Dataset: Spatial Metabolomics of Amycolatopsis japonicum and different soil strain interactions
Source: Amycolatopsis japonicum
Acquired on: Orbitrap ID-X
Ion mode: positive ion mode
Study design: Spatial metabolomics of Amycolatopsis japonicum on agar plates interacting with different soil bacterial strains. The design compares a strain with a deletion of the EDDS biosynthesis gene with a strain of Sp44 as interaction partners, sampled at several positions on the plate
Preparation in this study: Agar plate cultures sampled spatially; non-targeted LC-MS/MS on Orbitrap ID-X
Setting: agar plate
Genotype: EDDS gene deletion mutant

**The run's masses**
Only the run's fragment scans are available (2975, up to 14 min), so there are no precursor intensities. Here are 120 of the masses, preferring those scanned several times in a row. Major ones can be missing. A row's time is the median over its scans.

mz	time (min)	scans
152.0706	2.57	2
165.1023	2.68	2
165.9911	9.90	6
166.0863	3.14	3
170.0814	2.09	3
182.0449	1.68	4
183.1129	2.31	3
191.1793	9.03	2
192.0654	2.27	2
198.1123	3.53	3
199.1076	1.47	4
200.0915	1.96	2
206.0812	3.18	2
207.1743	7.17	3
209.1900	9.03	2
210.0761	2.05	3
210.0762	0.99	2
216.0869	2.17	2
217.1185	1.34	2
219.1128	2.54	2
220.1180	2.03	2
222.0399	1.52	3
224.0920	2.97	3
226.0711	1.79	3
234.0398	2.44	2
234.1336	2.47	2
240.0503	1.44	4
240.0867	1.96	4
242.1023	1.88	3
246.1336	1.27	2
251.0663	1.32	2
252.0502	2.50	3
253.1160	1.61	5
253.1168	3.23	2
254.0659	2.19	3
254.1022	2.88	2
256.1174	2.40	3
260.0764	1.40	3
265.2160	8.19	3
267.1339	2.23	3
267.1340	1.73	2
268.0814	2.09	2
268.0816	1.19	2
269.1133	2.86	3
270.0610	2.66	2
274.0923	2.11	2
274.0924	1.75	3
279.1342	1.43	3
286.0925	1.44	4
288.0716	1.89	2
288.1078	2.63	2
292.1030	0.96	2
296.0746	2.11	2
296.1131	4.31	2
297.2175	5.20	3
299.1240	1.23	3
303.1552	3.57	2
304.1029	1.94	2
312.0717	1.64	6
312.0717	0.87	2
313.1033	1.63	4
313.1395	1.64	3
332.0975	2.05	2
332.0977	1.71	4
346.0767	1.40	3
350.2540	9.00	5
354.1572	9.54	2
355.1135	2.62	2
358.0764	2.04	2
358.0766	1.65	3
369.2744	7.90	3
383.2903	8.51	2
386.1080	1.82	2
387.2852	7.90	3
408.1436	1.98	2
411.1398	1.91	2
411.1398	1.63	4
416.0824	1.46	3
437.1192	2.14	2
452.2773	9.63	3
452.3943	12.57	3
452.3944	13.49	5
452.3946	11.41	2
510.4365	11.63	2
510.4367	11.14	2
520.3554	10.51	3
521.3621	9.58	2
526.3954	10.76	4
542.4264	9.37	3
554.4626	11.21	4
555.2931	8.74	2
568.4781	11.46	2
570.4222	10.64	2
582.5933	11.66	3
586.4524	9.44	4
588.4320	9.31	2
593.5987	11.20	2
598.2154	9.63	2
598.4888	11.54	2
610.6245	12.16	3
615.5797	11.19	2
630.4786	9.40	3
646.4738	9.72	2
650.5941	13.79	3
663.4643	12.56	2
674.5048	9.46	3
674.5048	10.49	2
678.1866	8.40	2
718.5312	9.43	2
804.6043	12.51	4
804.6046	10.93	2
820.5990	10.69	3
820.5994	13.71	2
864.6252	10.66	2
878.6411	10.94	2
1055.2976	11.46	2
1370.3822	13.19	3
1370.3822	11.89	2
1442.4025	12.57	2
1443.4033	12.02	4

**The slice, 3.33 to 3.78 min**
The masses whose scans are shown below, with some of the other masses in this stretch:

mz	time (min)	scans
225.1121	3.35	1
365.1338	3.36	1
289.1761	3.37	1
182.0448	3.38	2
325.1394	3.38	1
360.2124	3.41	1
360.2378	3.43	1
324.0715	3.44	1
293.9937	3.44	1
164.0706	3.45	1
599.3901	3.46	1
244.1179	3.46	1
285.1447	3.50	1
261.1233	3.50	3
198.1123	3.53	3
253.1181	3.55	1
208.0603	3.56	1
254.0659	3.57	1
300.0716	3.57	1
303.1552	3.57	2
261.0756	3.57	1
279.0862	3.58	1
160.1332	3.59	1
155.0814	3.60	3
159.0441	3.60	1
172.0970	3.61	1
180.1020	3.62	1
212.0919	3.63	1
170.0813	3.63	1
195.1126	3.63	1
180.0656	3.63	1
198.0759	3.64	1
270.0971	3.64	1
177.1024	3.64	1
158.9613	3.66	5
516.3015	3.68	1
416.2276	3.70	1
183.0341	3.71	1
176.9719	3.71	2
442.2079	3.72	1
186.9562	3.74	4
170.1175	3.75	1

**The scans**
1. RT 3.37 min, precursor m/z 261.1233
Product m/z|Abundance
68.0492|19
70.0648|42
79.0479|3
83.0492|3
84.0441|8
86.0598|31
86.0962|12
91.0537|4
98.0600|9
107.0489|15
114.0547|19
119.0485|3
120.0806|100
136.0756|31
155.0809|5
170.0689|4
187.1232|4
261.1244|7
Ion C14H17N2O3+, likely [M+H]+ of C14H16N2O3; structure open. Class: Carboxylic acids and derivatives.
Peak formulas, by exact mass:
- 261.1244: C14H17N2O3+ (precursor)
- 155.0809: C7H11N2O2+
- 136.0756: C8H10NO+
- 120.0806: C8H10N+
- 114.0547: C5H8NO2+
- 107.0489: C7H7O+
- 98.0600: C5H8NO+
- 86.0962: C5H12N+
- 86.0598: C4H8NO+
- 84.0441: C4H6NO+
- 70.0648: C4H8N+
- 68.0492: C4H6N+

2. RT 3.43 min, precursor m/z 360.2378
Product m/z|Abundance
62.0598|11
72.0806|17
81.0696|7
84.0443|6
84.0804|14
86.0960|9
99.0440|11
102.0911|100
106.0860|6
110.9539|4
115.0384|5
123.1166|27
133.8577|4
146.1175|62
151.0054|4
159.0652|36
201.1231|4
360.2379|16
Ion C18H34NO6+, likely [M+H]+ of C18H33NO6; structure open.
Possible structures for C18H33NO6 [M+H]+ (probability):
- COC(=O)CCC(=O)OC1CC(C)(C)N(OCC(C)(C)O)C(C)(C)C1: 0.04
- CC(C)(O)CON1C(C)(C)CC(OC(=O)CCCC(=O)O)CC1(C)C: 0.03
- CC1(C)CC(O)CC(C)(C)N1CCOCCOC(=O)CCCC(=O)O (in silico): 0.03
- other: 0.90
Peak formulas, by exact mass:
- 360.2379: C18H34NO6+ (precursor)
- 159.0652: C7H11O4+
- 146.1175: C7H16NO2+
- 123.1166: C9H15+
- 115.0384: C5H7O3+
- 106.0860: C4H12NO2+
- 102.0911: C5H12NO+
- 99.0440: C5H7O2+
- 86.0960: C5H12N+
- 84.0804: C5H10N+
- 84.0443: C4H6NO+
- 81.0696: C6H9+
- 72.0806: C4H10N+
- 62.0598: C2H8NO+

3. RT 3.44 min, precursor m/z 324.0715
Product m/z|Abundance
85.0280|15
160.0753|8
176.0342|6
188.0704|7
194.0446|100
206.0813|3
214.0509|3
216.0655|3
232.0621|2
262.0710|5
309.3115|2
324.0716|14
Composition C14H14NO8+; not identified further.
Peak formulas, by exact mass:
- 324.0716: C14H14NO8+ (precursor)
- 262.0710: C13H12NO5+ (CH2O3 lost)
- 194.0446: C9H8NO4+
- 188.0704: C11H10NO2+
- 176.0342: C9H6NO3+
- 160.0753: C10H10NO+
- 85.0280: C4H5O2+

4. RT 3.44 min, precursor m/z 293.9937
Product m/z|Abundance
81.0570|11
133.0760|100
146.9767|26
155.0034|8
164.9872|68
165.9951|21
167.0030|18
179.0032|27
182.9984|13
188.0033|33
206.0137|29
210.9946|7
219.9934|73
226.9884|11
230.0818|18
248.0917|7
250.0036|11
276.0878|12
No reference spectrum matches. No confident formula. Precursor loses CO2 to 250.0036, C2H2O3 to 219.9934.

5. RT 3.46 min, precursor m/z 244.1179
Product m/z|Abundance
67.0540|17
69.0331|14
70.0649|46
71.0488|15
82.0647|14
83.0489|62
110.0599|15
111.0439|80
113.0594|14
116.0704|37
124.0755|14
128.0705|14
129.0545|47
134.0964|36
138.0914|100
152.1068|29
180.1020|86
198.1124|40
Ion C11H18NO5+, likely [M+H]+ of C11H17NO5; structure open. Class: Carboxylic acids and derivatives.
Peak formulas, by exact mass:
- 198.1124: C10H16NO3+ (CH2O2 lost)
- 180.1020: C10H14NO2+ (CH2O2 + H2O lost)
- 152.1068: C9H14NO+ (C2H4O4 lost)
- 138.0914: C8H12NO+
- 134.0964: C9H12N+
- 129.0545: C6H9O3+
- 128.0705: C6H10NO2+
- 124.0755: C7H10NO+
- 116.0704: C5H10NO2+
- 113.0594: C6H9O2+
- 111.0439: C6H7O2+
- 110.0599: C6H8NO+
- 83.0489: C5H7O+
- 82.0647: C5H8N+
- 71.0488: C4H7O+
- 70.0649: C4H8N+
- 69.0331: C4H5O+
- 67.0540: C5H7+

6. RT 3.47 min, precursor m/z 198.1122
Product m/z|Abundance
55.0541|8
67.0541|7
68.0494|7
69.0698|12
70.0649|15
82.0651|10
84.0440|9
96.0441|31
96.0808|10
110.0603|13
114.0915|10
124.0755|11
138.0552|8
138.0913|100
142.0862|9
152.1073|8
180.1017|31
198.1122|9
Composition C10H16NO3+; not identified further.
Peak formulas, by exact mass:
- 198.1122: C10H16NO3+ (precursor)
- 180.1017: C10H14NO2+ (H2O lost)
- 152.1073: C9H14NO+ (CH2O2 lost)
- 142.0862: C7H12NO2+ (C3H4O lost)
- 138.0913: C8H12NO+ (C2H4O2 lost)
- 138.0552: C7H8NO2+ (C3H8O lost)
- 124.0755: C7H10NO+ (C3H6O2 lost)
- 114.0915: C6H12NO+ (C4H4O2 lost)
- 110.0603: C6H8NO+ (C4H8O2 lost)
- 96.0808: C6H10N+
- 96.0441: C5H6NO+
- 84.0440: C4H6NO+
- 82.0651: C5H8N+
- 70.0649: C4H8N+
- 69.0698: C5H9+
- 68.0494: C4H6N+
- 67.0541: C5H7+
- 55.0541: C4H7+

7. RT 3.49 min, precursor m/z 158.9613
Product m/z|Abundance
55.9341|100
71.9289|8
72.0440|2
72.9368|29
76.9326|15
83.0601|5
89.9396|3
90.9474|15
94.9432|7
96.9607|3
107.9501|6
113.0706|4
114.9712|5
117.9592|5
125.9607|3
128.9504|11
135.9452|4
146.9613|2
Reads as salt cluster ion.

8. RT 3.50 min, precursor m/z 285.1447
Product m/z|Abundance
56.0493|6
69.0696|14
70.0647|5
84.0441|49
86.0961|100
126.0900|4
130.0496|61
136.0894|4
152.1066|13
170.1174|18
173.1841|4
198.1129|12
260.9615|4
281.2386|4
Composition C13H21N2O5+; not identified further. Class: Carboxylic acids and derivatives.
Possible structures for C13H22N2O6 [M+H-H2O]+ (probability):
- CC(=O)NC(CCC(=O)NC(CC(C)C)C(=O)O)C(=O)O (in silico): 0.16
- other: 0.84
Peak formulas, by exact mass:
- 198.1129: C10H16NO3+ (C3H5NO2 lost)
- 170.1174: C9H16NO2+
- 152.1066: C9H14NO+
- 130.0496: C5H8NO3+
- 86.0961: C5H12N+
- 84.0441: C4H6NO+
- 70.0647: C4H8N+
- 69.0696: C5H9+
- 56.0493: C3H6N+

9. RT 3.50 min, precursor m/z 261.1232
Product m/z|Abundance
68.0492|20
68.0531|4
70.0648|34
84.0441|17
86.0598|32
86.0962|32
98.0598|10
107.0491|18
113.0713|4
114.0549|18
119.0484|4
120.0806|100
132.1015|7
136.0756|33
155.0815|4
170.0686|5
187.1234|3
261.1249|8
Ion C14H17N2O3+, likely [M+H]+ of C14H16N2O3; structure open. Class: Carboxylic acids and derivatives.
Possible structures for C14H16N2O3 [M+H]+ (probability):
- cyclo(Phe-4-Hyp), O=C1C(Cc2ccccc2)N=C(O)C2CC(O)CN12: 0.28
- cyclo(tyrosyl-prolyl), O=C1NC(Cc2ccc(O)cc2)C(=O)N2CCCC12: 0.25
- cyclo(-L-Phe-D-6-Hyp), O=C1C(Cc2ccccc2)N=C(O)C2(O)CCCN12: 0.12
- other: 0.35
Peak formulas, by exact mass:
- 261.1249: C14H17N2O3+ (precursor)
- 136.0756: C8H10NO+
- 120.0806: C8H10N+
- 119.0484: C8H7O+
- 114.0549: C5H8NO2+
- 107.0491: C7H7O+
- 98.0598: C5H8NO+
- 86.0962: C5H12N+
- 86.0598: C4H8NO+
- 84.0441: C4H6NO+
- 70.0648: C4H8N+
- 68.0492: C4H6N+

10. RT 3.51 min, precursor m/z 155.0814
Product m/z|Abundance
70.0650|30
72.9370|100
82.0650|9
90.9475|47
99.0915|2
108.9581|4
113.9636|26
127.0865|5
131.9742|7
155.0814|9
Ion formula probably C7H11N2O2+. Much of the strong signal is not assigned to this ion.

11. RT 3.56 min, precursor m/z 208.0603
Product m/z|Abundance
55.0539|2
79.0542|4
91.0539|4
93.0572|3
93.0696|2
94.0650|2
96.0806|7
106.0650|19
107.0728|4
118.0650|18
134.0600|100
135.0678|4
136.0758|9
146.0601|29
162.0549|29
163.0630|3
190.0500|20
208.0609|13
Composition C10H10NO4+; not identified further.
Peak formulas, by exact mass:
- 208.0609: C10H10NO4+ (precursor)
- 190.0500: C10H8NO3+ (H2O lost)
- 162.0549: C9H8NO2+ (CH2O2 lost)
- 146.0601: C9H8NO+ (CH2O3 lost)
- 136.0758: C8H10NO+ (C2O3 lost)
- 134.0600: C8H8NO+ (C2H2O3 lost)
- 118.0650: C8H8N+ (C2H2O4 lost)
- 106.0650: C7H8N+
- 91.0539: C7H7+

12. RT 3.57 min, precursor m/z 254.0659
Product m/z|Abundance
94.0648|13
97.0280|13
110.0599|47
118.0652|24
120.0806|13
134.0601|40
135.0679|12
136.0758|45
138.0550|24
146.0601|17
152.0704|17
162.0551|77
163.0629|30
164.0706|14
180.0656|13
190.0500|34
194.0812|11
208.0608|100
Composition C11H12NO6+; not identified further.
Peak formulas, by exact mass:
- 208.0608: C10H10NO4+ (CH2O2 lost)
- 190.0500: C10H8NO3+ (CH2O2 + H2O lost)
- 180.0656: C9H10NO3+ (C2H2O3 lost)
- 164.0706: C9H10NO2+ (C2H2O4 lost)
- 163.0629: C9H9NO2+•
- 162.0551: C9H8NO2+ (C2H4O4 lost)
- 152.0704: C8H10NO2+
- 146.0601: C9H8NO+
- 138.0550: C7H8NO2+
- 136.0758: C8H10NO+
- 135.0679: C8H9NO+•
- 134.0601: C8H8NO+
- 120.0806: C8H10N+
- 118.0652: C8H8N+
- 110.0599: C6H8NO+
- 97.0280: C5H5O2+
- 94.0648: C6H8N+

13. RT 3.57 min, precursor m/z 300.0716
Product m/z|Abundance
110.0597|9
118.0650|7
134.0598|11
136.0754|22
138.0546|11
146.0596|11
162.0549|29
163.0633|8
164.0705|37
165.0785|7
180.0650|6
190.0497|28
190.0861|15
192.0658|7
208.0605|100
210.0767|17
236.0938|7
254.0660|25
Ion C12H14NO8+, likely [M+H]+ of C12H13NO8; structure open.
Possible structures for C12H13NO8 [M+H]+ (probability):
- O=C(O)Cc1[nH]c(CC(=O)O)c(CC(=O)O)c1CC(=O)O (in silico): 0.11
- 2-[4-(1,2-dicarboxyethyl)-1H-pyrrol-2-yl]butanedioic acid, O=C(O)CC(C(=O)O)c1c[nH]c(C(CC(=O)O)C(=O)O)c1: 0.07
- O=C(O)C1=CC(=CC=C(O)C(O)C(=O)O)CC(C(=O)O)N1 (in silico): 0.07
- 2-(4,5-dimethoxy-2-nitrophenyl)butanedioic acid, COc1cc(C(CC(=O)O)C(=O)O)c([N+](=O)[O-])cc1OC: 0.04
- 3,4-bis(2-carboxyethyl)-1H-pyrrole-2,5-dicarboxylic acid, O=C(O)CCc1c(C(=O)O)[nH]c(C(=O)O)c1CCC(=O)O: 0.04
- other: 0.67
Peak formulas, by exact mass:
- 254.0660: C11H12NO6+ (CH2O2 lost)
- 208.0605: C10H10NO4+ (C2H4O4 lost)
- 192.0658: C10H10NO3+
- 190.0497: C10H8NO3+
- 180.0650: C9H10NO3+
- 164.0705: C9H10NO2+
- 162.0549: C9H8NO2+
- 146.0596: C9H8NO+
- 138.0546: C7H8NO2+
- 136.0754: C8H10NO+
- 134.0598: C8H8NO+
- 118.0650: C8H8N+
- 110.0597: C6H8NO+

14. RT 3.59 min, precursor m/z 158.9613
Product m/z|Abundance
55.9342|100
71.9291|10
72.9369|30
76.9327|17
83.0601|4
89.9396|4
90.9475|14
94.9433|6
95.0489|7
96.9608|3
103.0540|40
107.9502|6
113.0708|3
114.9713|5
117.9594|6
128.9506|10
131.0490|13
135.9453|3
Reads as salt cluster ion.

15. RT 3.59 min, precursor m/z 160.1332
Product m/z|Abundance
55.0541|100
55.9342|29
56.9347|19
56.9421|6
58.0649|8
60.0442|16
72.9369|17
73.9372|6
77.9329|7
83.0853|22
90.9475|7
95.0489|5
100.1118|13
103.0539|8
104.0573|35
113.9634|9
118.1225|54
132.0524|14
Composition C8H18NO2+; not identified further.
Peak formulas, by exact mass:
- 118.1225: C6H16NO+ (C2H2O lost)
- 100.1118: C6H14N+ (C2H4O2 lost)
- 83.0853: C6H11+ (C2H7NO2 lost)
- 60.0442: C2H6NO+
- 58.0649: C3H8N+
- 55.0541: C4H7+

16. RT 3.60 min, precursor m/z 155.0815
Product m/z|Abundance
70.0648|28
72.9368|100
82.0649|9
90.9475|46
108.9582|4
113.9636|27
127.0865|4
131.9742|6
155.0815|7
Ion formula probably C7H11N2O2+. Much of the strong signal is not assigned to this ion.

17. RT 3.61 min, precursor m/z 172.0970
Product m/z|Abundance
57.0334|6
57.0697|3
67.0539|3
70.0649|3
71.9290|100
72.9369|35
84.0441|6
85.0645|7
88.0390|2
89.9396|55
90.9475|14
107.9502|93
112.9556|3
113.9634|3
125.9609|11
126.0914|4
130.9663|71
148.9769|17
Ion formula probably C8H14NO3+. Much of the strong signal is not assigned to this ion.

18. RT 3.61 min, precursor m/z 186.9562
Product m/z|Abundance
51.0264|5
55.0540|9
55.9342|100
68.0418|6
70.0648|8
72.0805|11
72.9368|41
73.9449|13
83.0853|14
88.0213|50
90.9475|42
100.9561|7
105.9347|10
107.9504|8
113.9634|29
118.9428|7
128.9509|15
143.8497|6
Reads as inorganic or metal-containing ion.

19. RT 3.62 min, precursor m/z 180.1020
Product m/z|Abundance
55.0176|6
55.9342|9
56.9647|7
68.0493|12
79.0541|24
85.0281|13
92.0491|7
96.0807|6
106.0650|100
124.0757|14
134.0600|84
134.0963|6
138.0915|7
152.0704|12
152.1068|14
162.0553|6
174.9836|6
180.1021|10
Composition C10H14NO2+; not identified further.
Peak formulas, by exact mass:
- 180.1021: C10H14NO2+ (precursor)
- 152.1068: C9H14NO+ (CO lost)
- 152.0704: C8H10NO2+ (C2H4 lost)
- 138.0915: C8H12NO+ (C2H2O lost)
- 134.0963: C9H12N+ (CH2O2 lost)
- 134.0600: C8H8NO+ (C2H6O lost)
- 124.0757: C7H10NO+ (C3H4O lost)
- 106.0650: C7H8N+ (C3H6O2 lost)
- 96.0807: C6H10N+ (C4H4O2 lost)
- 92.0491: C6H6N+ (C4H8O2 lost)
- 85.0281: C4H5O2+ (C6H9N lost)
- 79.0541: C6H7+
- 68.0493: C4H6N+
- 55.0176: C3H3O+

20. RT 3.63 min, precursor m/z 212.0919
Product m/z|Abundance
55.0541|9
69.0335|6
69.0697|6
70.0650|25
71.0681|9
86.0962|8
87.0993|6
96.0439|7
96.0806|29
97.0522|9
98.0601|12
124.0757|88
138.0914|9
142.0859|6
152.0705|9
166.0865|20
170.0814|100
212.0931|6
Composition C10H14NO4+; not identified further.
Peak formulas, by exact mass:
- 212.0931: C10H14NO4+ (precursor)
- 170.0814: C8H12NO3+ (C2H2O lost)
- 166.0865: C9H12NO2+ (CH2O2 lost)
- 152.0705: C8H10NO2+ (C2H4O2 lost)
- 142.0859: C7H12NO2+ (C3H2O2 lost)
- 138.0914: C8H12NO+ (C2H2O3 lost)
- 124.0757: C7H10NO+ (C3H4O3 lost)
- 98.0601: C5H8NO+
- 96.0806: C6H10N+
- 96.0439: C5H6NO+
- 70.0650: C4H8N+
- 69.0697: C5H9+
- 69.0335: C4H5O+
- 55.0541: C4H7+

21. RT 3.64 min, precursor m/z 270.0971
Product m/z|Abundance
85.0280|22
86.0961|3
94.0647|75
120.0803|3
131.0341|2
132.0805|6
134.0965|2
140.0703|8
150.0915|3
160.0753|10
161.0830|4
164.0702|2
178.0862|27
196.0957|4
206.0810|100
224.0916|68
Ion C12H16NO6+, likely [M+H]+ of C12H15NO6; structure open. Class: Carboxylic acids and derivatives.
Peak formulas, by exact mass:
- 224.0916: C11H14NO4+ (CH2O2 lost)
- 206.0810: C11H12NO3+ (CH2O2 + H2O lost)
- 178.0862: C10H12NO2+ (C2H4O4 lost)
- 160.0753: C10H10NO+
- 140.0703: C7H10NO2+
- 132.0805: C9H10N+
- 94.0647: C6H8N+
- 85.0280: C4H5O2+

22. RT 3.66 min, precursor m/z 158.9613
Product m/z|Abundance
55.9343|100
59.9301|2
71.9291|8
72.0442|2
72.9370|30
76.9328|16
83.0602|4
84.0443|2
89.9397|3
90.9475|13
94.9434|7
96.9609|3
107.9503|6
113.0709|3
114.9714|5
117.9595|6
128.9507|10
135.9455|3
Reads as salt cluster ion.

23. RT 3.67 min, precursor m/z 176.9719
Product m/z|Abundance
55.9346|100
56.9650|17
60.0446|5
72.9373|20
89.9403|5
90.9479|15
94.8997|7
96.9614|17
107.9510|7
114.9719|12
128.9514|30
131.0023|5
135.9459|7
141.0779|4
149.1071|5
Reads as inorganic or metal-containing ion.

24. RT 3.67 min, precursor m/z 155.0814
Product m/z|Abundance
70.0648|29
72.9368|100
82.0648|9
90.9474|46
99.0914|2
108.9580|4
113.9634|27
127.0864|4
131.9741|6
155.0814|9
Ion formula probably C7H11N2O2+. Much of the strong signal is not assigned to this ion.

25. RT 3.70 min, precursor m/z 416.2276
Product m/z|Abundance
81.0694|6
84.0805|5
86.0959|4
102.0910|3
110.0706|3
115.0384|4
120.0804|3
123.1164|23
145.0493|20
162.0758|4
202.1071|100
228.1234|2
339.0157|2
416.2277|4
Ion C20H34NO8+, likely [M+H]+ of C20H33NO8; structure open.
Possible structures for C20H33NO8 [M+H]+ (probability):
- COC(=O)CCC(=O)OC1CC(C)(C)N(CCOC(=O)CCC(=O)O)C(C)(C)C1 (in silico): 0.21
- other: 0.79
Peak formulas, by exact mass:
- 416.2277: C20H34NO8+ (precursor)
- 202.1071: C9H16NO4+
- 145.0493: C6H9O4+
- 123.1164: C9H15+
- 86.0959: C5H12N+
- 84.0805: C5H10N+
- 81.0694: C6H9+

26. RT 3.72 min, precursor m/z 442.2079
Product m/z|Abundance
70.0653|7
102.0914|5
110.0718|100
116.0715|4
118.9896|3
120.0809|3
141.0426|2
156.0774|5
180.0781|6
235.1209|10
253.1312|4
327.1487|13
Ion C22H28N5O5+, likely [M+H]+ of C22H27N5O5; structure open.
Possible structures for C22H27N5O5 [M+H]+ (probability):
- CC(=O)NC(Cc1cnc[nH]1)C(=O)NC(Cc1ccccc1)C(=O)N1CCCC1C(=O)O (in silico): 0.15
- CC(=O)NC(Cc1ccccc1)C(=O)NC(Cc1cnc[nH]1)C(=O)N1CCCC1C(=O)O: 0.06
- CC(=O)NC(Cc1cnc[nH]1)C(=O)N1CCCC1C(=O)NC(Cc1ccccc1)C(=O)O: 0.04
- other: 0.75
Peak formulas, by exact mass:
- 156.0774: C6H10N3O2+
- 110.0718: C5H8N3+
- 102.0914: C5H12NO+
- 70.0653: C4H8N+

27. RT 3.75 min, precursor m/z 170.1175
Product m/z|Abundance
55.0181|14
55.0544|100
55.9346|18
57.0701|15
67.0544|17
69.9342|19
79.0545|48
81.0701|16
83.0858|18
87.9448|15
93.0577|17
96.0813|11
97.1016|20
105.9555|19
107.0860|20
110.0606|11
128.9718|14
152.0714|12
Ion C9H16NO2+, likely [M+H]+ of C9H15NO2; structure open.
Peak formulas, by exact mass:
- 110.0606: C6H8NO+ (C3H8O lost)
- 107.0860: C8H11+ (CH5NO2 lost)
- 97.1016: C7H13+ (C2H3NO2 lost)
- 96.0813: C6H10N+ (C3H6O2 lost)
- 93.0577: C6H7N+•
- 83.0858: C6H11+ (C3H5NO2 lost)
- 81.0701: C6H9+ (C3H7NO2 lost)
- 79.0545: C6H7+ (C3H9NO2 lost)
- 67.0544: C5H7+
- 57.0701: C4H9+
- 55.0544: C4H7+
- 55.0181: C3H3O+

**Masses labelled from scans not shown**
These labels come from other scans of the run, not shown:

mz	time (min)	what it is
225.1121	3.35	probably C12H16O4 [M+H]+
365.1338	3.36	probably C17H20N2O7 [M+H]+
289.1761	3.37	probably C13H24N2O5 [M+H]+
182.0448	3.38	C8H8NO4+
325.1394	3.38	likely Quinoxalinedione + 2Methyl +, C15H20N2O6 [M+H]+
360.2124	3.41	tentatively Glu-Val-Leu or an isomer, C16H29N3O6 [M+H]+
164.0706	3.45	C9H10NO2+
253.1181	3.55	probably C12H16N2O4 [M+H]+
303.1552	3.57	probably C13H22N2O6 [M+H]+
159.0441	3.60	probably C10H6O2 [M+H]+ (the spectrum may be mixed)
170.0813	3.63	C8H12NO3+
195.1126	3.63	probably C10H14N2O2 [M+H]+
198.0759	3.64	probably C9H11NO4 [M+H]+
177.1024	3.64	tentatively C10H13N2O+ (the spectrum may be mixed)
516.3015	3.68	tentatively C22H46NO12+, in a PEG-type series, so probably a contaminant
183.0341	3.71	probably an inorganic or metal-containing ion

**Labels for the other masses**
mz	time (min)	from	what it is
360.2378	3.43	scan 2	probably C18H33NO6 [M+H]+
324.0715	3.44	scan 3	C14H14NO8+
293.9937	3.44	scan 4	unknown
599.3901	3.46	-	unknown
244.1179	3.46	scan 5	probably C11H17NO5 [M+H]+
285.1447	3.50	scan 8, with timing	probably [M+H-H2O]+ of the molecule that gives 303.1552 (C13H22N2O6)
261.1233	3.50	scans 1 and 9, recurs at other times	probably C14H16N2O3 [M+H]+ (perhaps background, or a peak's tail)
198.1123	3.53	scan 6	C10H16NO3+
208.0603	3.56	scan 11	C10H10NO4+
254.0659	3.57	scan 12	C11H12NO6+
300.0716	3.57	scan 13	probably C12H13NO8 [M+H]+
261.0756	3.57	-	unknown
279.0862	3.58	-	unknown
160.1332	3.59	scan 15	C8H18NO2+
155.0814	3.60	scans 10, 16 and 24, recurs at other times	tentatively C7H11N2O2+ (the spectrum may be mixed) (perhaps background, or a peak's tail)
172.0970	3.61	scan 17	tentatively C8H14NO3+ (the spectrum may be mixed)
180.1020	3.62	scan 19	C10H14NO2+
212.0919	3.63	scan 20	C10H14NO4+
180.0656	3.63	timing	probably [M+H-H2O]+ of the molecule that gives 198.0759 (C9H11NO4)
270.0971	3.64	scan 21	probably C12H15NO6 [M+H]+
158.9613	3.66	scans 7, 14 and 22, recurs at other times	probably a salt cluster ion (perhaps background, or a peak's tail)
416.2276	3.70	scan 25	probably C20H33NO8 [M+H]+
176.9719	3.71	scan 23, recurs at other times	probably an inorganic or metal-containing ion (perhaps background, or a peak's tail)
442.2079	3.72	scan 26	probably C22H27N5O5 [M+H]+
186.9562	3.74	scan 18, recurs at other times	probably an inorganic or metal-containing ion (perhaps background, or a peak's tail)
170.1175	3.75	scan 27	probably C9H15NO2 [M+H]+

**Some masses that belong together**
- At 3.57 min, 2 masses probably come from one molecule, C13H22N2O6: 303.1552 [M+H]+ and 285.1447 [M+H-H2O]+.
- At 3.64 min, 2 masses probably come from one molecule, C9H11NO4: 198.0759 [M+H]+ and 180.0656 [M+H-H2O]+.